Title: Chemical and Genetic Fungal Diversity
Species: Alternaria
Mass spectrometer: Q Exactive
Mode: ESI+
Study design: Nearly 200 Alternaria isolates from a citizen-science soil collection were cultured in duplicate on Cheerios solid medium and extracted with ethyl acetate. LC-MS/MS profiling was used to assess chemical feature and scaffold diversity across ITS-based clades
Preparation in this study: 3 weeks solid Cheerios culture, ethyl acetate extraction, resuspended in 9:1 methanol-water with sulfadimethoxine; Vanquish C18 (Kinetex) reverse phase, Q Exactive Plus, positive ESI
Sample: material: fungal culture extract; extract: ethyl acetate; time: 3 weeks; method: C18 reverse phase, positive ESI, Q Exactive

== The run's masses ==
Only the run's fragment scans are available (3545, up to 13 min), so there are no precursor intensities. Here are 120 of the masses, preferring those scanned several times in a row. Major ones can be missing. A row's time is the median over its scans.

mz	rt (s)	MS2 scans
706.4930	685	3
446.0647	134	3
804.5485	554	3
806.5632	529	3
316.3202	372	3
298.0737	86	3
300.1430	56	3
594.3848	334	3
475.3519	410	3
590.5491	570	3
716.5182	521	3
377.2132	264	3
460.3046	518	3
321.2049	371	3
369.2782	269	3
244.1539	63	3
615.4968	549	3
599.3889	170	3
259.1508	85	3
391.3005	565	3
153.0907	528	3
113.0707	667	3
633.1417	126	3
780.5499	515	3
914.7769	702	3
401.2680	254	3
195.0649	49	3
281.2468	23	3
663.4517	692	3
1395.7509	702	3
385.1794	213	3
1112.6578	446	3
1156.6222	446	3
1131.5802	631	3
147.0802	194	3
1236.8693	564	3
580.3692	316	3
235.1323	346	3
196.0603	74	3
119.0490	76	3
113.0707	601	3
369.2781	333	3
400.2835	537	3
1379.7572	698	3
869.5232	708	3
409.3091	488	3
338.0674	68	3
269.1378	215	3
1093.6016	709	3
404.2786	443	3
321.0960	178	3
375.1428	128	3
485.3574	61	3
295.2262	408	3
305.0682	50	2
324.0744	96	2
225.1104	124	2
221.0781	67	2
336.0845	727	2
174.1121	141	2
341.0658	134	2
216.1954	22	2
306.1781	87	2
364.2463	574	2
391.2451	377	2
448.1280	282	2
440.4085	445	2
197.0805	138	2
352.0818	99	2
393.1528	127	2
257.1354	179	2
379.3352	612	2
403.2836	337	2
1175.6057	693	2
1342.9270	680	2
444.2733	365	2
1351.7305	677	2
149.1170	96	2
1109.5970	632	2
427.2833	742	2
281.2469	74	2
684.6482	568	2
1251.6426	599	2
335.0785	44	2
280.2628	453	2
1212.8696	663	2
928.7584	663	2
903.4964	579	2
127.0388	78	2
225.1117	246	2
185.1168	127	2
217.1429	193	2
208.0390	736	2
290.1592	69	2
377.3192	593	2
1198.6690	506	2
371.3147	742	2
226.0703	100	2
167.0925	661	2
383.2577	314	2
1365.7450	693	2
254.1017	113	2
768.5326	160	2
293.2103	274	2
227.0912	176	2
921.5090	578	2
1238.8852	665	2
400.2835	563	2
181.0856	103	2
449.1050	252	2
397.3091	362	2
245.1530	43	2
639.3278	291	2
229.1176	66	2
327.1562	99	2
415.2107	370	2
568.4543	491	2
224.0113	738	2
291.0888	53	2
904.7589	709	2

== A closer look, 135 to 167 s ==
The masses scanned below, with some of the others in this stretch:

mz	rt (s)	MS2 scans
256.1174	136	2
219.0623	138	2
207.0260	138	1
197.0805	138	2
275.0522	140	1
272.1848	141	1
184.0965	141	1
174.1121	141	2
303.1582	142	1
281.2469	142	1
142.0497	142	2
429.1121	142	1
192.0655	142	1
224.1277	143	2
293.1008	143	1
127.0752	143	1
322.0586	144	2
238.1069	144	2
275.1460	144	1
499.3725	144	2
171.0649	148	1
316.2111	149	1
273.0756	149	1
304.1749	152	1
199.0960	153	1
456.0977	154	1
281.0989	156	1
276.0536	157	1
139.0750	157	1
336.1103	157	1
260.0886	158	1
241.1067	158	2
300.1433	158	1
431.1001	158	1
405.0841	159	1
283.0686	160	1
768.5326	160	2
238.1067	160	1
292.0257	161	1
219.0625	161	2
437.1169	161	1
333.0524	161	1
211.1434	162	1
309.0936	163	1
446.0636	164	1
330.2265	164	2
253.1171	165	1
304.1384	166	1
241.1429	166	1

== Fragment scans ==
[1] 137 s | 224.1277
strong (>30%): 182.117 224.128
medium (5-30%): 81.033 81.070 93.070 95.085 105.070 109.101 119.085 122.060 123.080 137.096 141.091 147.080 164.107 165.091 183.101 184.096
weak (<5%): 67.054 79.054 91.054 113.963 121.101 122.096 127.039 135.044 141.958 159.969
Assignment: Assigned product ions: 182.117 C10H16NO2+, 165.091 C10H13O2+, 164.107 C10H14NO+, 123.080 C8H11O+, 119.085 C9H11+, 81.070 C6H9+. The ion is C12H18NO3+. Confidence 0.99.

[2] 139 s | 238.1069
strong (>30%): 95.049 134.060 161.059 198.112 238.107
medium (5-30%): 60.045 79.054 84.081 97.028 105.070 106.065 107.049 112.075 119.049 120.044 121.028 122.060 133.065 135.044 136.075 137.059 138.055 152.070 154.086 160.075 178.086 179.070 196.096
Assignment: Fragment formulas: 179.070 C10H11O3+, 161.059 C10H9O2+, 152.070 C8H10NO2+, 135.044 C8H7O2+, 134.060 C8H8NO+, 95.049 C6H7O+. The ion is C12H16NO4+. Confidence 0.99.

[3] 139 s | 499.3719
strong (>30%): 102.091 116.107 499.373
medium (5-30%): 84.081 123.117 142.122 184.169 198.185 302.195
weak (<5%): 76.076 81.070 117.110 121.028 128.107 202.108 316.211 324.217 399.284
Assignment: Assigned ions: 184.169 C11H22NO+, 123.117 C9H15+, 116.107 C6H14NO+, 102.091 C5H12NO+. Ion C27H51N2O6+, likely [M+H]+ of C27H50N2O6; structure open. Confidence 0.97.

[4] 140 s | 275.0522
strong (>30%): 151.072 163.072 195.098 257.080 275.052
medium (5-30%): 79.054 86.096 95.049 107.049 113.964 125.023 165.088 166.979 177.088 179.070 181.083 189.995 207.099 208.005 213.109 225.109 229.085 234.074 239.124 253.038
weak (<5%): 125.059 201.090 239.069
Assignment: Small ions: 125.059 C7H9O2+, 125.023 C6H5O3+, 107.049 C7H7O+, 95.049 C6H7O+, 79.054 C6H7+. No formula scored well. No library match.

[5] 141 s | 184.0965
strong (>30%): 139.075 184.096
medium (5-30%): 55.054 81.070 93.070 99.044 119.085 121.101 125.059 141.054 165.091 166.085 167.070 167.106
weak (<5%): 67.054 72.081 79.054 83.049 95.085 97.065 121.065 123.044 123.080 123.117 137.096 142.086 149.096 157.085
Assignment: Assigned product ions: 139.075 C8H11O2+, 125.059 C7H9O2+. Ion C9H14NO3+, likely [M+H]+ of C9H13NO3; structure open. Confidence 0.92.
Candidates for C9H13NO3 [M+H]+, with the chance of each: 3-Aipta, CC(=O)C1=C(O)C(C(C)C)NC1=O (0.20) | other (0.80)

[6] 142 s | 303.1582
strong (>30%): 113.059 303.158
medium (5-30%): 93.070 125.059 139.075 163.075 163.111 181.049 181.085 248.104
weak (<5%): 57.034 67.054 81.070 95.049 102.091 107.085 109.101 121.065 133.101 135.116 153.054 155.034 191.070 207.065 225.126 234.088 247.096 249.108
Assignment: Assigned product ions: 125.059 C7H9O2+, 113.059 C6H9O2+. The ion is C18H23O4+. Confidence 0.98.

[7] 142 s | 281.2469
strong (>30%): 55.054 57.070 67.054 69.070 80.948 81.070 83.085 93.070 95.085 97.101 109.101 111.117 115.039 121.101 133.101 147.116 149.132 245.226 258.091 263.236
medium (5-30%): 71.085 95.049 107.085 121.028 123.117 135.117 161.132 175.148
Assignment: Fragment formulas: 97.101 C7H13+, 69.070 C5H9+. The ion is C18H33O2+. Confidence 1.00.

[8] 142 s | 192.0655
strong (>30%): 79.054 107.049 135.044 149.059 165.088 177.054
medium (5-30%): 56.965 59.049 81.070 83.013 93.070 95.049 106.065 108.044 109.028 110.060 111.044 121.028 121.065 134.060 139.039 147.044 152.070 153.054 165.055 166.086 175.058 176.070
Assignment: Neutral losses: HNCO to 149.059. Ion formula probably C10H10NO3+. This scan alone may not settle the call. Confidence 0.75.
Candidates for C10H9NO3 [M+H]+, with the chance of each: 5-hydroxyindole-3-acetic acid, O=C(O)Cc1c[nH]c2ccc(O)cc12 (0.29) | (2-oxo-2,3-dihydro-1H-indol-3-yl)acetic acid, O=C(O)CC1C(O)=Nc2ccccc21 (0.05) | other (0.66)

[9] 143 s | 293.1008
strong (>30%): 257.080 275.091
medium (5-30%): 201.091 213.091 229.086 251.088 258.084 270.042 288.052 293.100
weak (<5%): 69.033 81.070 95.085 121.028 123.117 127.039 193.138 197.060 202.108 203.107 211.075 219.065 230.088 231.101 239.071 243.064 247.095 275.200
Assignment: Losses: H2O (water) to 275.091, H4O2 (two waters) to 257.080. Tentative: Altenuene (C15H16O6, [M+H]+), COc1cc(O)c2c(c1)C1=CC(O)C(O)CC1(C)OC2=O, or a close isomer.

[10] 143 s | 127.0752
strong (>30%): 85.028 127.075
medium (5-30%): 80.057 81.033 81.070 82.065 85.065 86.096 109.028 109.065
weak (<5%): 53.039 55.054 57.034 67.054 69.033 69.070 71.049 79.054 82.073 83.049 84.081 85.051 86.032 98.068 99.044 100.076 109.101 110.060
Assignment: Neutral losses: C2H2O to 85.065, C3H6 to 85.028, CH2O2 to 81.070, C2H6O to 81.033. Small ions: 109.065 C7H9O+, 85.065 C5H9O+, 85.028 C4H5O2+, 81.070 C6H9+, 81.033 C5H5O+. No formula scored well. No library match.

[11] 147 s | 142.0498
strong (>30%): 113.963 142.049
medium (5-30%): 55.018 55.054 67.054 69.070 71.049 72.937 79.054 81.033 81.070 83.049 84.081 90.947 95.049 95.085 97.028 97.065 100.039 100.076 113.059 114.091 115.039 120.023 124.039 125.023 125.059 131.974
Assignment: Neutral losses: NH3 to 125.023, HCN to 115.039, C2H2O to 100.039, CH3NO to 97.028. The ion is C6H8NO3+. This scan alone may not settle the call.

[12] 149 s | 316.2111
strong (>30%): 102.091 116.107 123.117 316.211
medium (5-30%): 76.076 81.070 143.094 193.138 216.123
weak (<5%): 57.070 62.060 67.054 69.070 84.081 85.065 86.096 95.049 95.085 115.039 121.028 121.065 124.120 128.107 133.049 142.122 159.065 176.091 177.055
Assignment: Assigned product ions: 216.123 C10H18NO4+, 123.117 C9H15+, 116.107 C6H14NO+, 102.091 C5H12NO+. [M+H]+ of C16H29NO5; a weak lead is COC(=O)CCC(=O)OCCN1C(C)(C)CC(O)CC1(C)C or something close to it. Confidence 0.52.
Candidates for C16H29NO5 [M+H]+, with the chance of each: COC(=O)CCC(=O)OCCN1C(C)(C)CC(O)CC1(C)C (0.20) | C=C(CC(=O)OC)OOCCN1C(C)(C)CC(O)CC1(C)C (0.06) | COC(=O)CCC(=O)OCCN1C(C)(C)CCC(O)C1(C)C (0.05) | COC(=O)CCC(=O)OC1CC(C)(C)N(CCO)C(C)(C)C1 (in silico) (0.03) | other (0.66)

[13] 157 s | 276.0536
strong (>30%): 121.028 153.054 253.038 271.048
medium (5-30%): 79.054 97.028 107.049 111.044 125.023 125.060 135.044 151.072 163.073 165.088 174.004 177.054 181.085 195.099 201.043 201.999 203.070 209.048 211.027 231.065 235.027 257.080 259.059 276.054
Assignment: Small ions: 153.054 C8H9O3+, 125.060 C7H9O2+, 111.044 C6H7O2+, 107.049 C7H7O+, 79.054 C6H7+. No formula scored well. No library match.

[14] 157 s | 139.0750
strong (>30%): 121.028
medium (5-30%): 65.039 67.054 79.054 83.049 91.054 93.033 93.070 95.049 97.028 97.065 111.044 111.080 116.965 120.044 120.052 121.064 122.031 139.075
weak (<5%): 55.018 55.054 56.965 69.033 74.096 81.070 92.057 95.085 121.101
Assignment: Neutral losses: CH2O2 to 93.070. Fragment formulas: 95.049 C6H7O+, 93.070 C7H9+, 93.033 C6H5O+, 65.039 C5H5+. The ion is C8H11O2+. Some main peaks are unassigned, so the spectrum may be mixed.

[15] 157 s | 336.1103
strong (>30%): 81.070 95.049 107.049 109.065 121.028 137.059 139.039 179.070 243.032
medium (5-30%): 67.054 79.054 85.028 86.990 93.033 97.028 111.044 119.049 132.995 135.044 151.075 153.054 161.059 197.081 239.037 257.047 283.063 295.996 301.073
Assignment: Likely calcium adduct ion: CaC15H22NO5+. Confidence 0.53.

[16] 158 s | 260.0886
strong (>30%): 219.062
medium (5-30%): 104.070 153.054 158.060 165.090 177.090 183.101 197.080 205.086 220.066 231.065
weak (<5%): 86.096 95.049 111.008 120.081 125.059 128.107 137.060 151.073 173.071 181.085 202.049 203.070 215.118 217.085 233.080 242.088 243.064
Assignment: Ion formula probably C12H15NNaO4+. This scan alone may not settle the call. Confidence 0.85.
Candidates for C12H15NO4 [M+Na]+, with the chance of each: Ethopabate, CCOc1cc(NC(C)=O)ccc1C(=O)OC (0.18) | other (0.82)

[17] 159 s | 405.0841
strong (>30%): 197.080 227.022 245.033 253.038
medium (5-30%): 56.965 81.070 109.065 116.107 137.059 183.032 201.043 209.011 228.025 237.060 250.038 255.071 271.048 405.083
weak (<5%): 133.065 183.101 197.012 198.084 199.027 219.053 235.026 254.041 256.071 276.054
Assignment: Small ions: 116.107 C6H14NO+, 109.065 C7H9O+, 81.070 C6H9+. No formula scored well. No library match.

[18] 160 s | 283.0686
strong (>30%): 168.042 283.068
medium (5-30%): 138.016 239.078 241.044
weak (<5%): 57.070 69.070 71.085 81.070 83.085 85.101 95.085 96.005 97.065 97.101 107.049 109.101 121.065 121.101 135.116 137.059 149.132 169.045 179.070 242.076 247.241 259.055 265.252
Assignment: Neutral losses: CO2 to 239.078. Peaks explained: 239.078 C12H12N2NaO2+, 168.042 C9H7NNaO+. Ion formula probably C13H12N2NaO4+. Confidence 0.56.

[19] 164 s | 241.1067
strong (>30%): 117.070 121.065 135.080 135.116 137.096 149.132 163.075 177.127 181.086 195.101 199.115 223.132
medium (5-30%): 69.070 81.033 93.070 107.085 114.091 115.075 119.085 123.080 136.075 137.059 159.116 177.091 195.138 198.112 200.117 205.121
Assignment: Neutral losses: CH2O2 to 195.101, C2H4O2 to 181.086, CH2O2 + H2O to 177.091. Ion C12H17O5+, likely [M+H]+ of C12H16O5; structure open. Confidence 0.92.
Candidates for C12H16O5 [M+H]+, with the chance of each: 2-carboxyethyl-5-furanpentanoic acid, O=C(O)CCCCc1ccc(CCC(=O)O)o1 (0.18) | 3-methyl-5-carboxypropyl-2-furanpropanoic acid, Cc1cc(CCCC(=O)O)oc1CCC(=O)O (0.04) | other (0.78)

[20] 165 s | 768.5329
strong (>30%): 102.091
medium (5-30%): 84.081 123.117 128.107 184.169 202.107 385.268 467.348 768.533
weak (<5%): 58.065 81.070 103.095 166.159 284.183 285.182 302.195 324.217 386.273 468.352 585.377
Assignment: Small ions: 128.107 C7H14NO+, 123.117 C9H15+, 102.091 C5H12NO+, 84.081 C5H10N+. No formula scored well. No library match.

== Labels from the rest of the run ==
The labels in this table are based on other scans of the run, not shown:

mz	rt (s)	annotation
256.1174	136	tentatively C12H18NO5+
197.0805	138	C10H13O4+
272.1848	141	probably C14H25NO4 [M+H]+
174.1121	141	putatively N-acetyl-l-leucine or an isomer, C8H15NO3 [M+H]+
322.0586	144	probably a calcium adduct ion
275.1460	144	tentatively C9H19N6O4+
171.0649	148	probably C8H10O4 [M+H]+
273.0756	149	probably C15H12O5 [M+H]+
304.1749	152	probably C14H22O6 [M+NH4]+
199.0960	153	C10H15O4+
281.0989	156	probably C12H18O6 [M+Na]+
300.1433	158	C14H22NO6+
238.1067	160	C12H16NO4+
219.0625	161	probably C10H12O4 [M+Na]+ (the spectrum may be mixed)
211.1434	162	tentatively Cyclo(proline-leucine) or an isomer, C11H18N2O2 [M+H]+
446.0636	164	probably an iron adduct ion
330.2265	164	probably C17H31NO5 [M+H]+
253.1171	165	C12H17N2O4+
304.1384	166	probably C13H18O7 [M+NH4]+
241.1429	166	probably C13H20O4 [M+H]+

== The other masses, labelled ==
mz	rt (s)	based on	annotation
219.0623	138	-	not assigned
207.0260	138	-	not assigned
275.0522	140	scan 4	not assigned
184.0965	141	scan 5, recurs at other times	probably C9H13NO3 [M+H]+ (perhaps background, or a peak's tail)
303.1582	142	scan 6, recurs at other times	C18H23O4+ (perhaps background, or a peak's tail)
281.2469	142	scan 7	C18H33O2+
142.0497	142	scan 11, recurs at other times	probably C6H8NO3+ (perhaps background, or a peak's tail)
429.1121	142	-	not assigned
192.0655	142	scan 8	tentatively C10H10NO3+
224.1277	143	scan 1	C12H18NO3+
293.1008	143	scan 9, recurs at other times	tentatively Altenuene or an isomer, C15H16O6 [M+H]+ (perhaps background, or a peak's tail)
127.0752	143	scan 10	not assigned
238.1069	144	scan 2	C12H16NO4+
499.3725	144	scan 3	probably C27H50N2O6 [M+H]+
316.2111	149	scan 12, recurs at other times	tentatively COC(=O)CCC(=O)OCCN1C(C)(C)CC(O)CC1(C)C or an isomer, C16H29NO5 [M+H]+, usually a lab contaminant (perhaps background, or a peak's tail)
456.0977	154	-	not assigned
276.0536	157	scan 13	not assigned
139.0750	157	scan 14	probably C8H11O2+ (the spectrum may be mixed)
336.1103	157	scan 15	probably a calcium adduct ion
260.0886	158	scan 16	tentatively C12H15NNaO4+
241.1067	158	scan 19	probably C12H16O5 [M+H]+
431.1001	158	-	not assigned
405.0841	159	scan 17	not assigned
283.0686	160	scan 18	tentatively C13H12N2NaO4+
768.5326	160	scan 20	not assigned
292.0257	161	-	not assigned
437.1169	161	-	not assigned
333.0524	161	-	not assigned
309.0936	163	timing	probably [M+Na]+ of the molecule that gives 304.1384 (C13H18O7)

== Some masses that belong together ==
- At 166 s, 2 masses probably come from one molecule, C13H18O7: 304.1384 [M+NH4]+ and 309.0936 [M+Na]+.